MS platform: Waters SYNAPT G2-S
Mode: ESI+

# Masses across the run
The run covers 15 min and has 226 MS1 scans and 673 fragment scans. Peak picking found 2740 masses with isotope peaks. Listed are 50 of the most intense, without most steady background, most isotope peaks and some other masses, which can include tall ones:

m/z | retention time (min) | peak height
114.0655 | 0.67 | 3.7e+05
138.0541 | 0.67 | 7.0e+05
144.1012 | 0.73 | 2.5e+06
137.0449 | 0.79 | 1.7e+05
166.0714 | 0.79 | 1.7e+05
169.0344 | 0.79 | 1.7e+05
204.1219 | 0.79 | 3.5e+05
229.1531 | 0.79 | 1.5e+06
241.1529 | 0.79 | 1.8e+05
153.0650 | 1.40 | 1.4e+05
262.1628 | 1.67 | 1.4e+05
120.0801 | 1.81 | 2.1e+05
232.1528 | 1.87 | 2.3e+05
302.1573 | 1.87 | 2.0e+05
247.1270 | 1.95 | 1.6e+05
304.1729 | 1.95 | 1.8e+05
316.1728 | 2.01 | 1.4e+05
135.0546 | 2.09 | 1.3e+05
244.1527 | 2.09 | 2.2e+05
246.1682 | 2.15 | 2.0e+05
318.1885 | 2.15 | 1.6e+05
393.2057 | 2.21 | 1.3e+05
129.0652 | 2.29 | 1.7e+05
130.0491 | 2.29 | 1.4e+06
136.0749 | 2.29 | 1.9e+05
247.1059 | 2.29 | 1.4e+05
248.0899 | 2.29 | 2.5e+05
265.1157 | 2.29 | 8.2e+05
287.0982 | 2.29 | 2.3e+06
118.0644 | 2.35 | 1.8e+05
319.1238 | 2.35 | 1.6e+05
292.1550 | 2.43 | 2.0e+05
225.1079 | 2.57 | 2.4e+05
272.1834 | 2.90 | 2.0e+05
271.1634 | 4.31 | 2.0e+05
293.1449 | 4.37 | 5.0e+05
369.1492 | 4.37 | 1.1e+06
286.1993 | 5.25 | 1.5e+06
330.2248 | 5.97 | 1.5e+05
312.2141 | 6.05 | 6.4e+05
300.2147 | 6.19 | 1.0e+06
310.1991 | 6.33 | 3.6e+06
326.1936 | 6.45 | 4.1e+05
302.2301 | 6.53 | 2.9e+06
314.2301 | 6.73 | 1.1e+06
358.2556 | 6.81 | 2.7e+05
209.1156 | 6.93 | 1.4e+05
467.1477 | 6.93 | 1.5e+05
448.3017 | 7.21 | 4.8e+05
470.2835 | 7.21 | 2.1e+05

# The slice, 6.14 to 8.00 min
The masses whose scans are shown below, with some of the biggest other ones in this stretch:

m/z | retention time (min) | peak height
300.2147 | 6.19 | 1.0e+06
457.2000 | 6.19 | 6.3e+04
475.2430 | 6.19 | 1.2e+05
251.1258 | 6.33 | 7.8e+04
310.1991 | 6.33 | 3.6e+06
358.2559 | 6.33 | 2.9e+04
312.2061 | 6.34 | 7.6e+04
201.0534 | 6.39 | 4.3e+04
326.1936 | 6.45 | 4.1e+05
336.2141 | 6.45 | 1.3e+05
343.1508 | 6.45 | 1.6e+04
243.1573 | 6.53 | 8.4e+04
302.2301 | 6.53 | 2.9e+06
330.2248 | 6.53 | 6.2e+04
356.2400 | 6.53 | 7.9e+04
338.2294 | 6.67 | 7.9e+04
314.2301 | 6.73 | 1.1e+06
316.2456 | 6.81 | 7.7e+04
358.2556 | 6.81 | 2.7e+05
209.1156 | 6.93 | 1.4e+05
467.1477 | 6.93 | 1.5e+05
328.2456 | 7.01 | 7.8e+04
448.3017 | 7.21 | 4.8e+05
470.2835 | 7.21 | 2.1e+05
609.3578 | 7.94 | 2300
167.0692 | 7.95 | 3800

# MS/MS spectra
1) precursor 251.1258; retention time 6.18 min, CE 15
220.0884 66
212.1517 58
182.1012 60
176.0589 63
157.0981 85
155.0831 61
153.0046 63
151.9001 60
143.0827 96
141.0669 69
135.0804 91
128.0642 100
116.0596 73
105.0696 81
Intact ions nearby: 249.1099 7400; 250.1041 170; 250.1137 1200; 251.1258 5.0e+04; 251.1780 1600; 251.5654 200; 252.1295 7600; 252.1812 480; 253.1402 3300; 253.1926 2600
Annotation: Best ion formula, uncertain: C14H19O4+. May be an in-source fragment. Much of the strong signal is not assigned to this ion.

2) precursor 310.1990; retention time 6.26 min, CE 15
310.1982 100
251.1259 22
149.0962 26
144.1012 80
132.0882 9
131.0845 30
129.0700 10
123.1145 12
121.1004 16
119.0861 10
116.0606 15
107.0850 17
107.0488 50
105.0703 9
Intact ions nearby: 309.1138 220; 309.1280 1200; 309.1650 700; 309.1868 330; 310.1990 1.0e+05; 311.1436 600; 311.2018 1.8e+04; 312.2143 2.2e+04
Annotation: Precursor loses C3H9N to 251.1259. Low-mass fragments fit 105.0703 C8H9+. Ranked ion formulas (unconfirmed): C17H28NO4+ 0.34. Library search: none.

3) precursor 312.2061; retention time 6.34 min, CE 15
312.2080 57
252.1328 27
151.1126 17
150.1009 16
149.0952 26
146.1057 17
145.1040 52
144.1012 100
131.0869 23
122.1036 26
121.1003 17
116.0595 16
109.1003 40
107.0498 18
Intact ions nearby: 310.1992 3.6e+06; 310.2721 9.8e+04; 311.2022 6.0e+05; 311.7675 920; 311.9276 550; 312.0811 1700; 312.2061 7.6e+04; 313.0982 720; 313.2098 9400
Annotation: No formula scored well. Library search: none.

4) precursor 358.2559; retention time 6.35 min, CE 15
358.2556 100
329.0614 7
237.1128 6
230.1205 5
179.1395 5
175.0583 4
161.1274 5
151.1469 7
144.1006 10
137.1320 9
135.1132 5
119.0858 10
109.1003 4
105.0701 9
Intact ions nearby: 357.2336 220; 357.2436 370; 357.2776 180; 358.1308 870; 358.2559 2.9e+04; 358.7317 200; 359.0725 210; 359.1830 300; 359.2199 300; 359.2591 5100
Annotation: Low-mass fragments fit 119.0858 C9H11+, 105.0701 C8H9+. No formula scored well. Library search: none.

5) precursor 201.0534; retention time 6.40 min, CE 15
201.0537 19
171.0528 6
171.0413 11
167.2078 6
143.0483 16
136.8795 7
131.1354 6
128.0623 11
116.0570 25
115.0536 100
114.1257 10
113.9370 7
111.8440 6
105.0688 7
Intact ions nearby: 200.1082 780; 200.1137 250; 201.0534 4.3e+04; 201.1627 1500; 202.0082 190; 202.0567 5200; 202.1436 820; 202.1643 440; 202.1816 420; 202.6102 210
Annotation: Composition C12H9O3+; not identified further. A better scan would help confirm this.
Peak assignments:
- 201.0537 = C12H9O3+ precursor
- 143.0483 = C10H7O+
- 115.0536 = C9H7+

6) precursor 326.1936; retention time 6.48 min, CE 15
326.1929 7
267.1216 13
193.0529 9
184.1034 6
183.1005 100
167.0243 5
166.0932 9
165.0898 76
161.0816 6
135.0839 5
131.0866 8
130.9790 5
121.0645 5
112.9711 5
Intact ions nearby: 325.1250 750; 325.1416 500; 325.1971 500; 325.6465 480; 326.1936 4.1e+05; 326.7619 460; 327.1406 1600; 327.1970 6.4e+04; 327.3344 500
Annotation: Best ion formula, uncertain: C17H28NO5+. A better scan would help confirm this.
Peak assignments:
- 326.1929 = C17H28NO5+ precursor
- 267.1216 = C14H19O5+
- 183.1005 = C10H15O3+
- 165.0898 = C10H13O2+
- 161.0816 = C7H13O4+
- 131.0866 = C10H11+
- 121.0645 = C8H9O+

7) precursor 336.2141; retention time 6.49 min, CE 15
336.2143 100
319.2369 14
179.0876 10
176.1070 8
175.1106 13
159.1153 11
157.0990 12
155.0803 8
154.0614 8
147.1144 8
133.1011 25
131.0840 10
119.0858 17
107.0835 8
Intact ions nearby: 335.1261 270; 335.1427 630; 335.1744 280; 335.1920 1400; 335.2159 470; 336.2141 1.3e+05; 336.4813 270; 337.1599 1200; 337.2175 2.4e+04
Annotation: Best ion formula, uncertain: C19H30NO4+. A better scan would help confirm this.

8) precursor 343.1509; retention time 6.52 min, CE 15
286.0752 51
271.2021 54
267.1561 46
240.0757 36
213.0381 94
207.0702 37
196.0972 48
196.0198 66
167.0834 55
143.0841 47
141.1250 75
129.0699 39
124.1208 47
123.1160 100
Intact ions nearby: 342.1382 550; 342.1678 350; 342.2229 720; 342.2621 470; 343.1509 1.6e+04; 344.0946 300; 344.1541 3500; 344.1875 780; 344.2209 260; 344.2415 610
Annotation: Best ion formula, uncertain: C20H23O5+. A better scan would help confirm this. Much of the strong signal is not assigned to this ion.

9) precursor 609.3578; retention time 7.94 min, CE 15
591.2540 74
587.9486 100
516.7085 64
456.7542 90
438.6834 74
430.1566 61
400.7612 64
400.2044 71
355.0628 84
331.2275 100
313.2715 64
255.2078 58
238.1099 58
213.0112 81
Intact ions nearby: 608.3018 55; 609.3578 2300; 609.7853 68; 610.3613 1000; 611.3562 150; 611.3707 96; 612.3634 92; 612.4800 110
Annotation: Best ion formula, uncertain: C33H53O10+. A better scan would help confirm this. Much of the strong signal is not assigned to this ion.

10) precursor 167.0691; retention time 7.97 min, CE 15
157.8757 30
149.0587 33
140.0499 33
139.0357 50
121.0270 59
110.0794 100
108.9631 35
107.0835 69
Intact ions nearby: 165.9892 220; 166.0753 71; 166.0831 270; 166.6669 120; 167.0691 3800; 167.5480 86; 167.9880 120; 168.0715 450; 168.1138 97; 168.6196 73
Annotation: Composition C9H11O3+; not identified further. A better scan would help confirm this. Much of the strong signal is not assigned to this ion.

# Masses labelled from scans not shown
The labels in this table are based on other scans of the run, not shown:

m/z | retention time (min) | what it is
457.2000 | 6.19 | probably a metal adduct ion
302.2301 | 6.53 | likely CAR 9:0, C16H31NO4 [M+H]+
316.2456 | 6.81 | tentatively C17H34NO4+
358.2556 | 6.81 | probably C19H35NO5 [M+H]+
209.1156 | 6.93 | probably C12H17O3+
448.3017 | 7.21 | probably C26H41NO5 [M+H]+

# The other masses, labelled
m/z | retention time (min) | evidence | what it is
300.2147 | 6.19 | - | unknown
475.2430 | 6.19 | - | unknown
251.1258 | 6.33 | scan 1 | tentatively C14H19O4+ (the spectrum may be mixed)
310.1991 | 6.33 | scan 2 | unknown
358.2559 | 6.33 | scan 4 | unknown
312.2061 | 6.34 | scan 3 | unknown
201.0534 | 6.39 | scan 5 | probably C12H9O3+
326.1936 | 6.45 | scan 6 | tentatively C17H28NO5+
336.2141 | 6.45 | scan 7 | tentatively C19H30NO4+
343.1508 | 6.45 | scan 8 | tentatively C20H23O5+ (the spectrum may be mixed)
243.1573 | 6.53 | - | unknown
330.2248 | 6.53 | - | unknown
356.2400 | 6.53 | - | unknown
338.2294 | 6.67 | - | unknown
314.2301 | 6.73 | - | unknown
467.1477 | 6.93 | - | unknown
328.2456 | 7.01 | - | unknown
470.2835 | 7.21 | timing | probably [M+Na]+ of the molecule that gives 448.3017 (C26H41NO5)
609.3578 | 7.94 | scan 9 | tentatively C33H53O10+ (the spectrum may be mixed)
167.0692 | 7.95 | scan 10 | probably C9H11O3+ (the spectrum may be mixed)

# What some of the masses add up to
- At 7.21 min, 2 masses probably come from one molecule, C26H41NO5: 448.3017 [M+H]+ and 470.2835 [M+Na]+.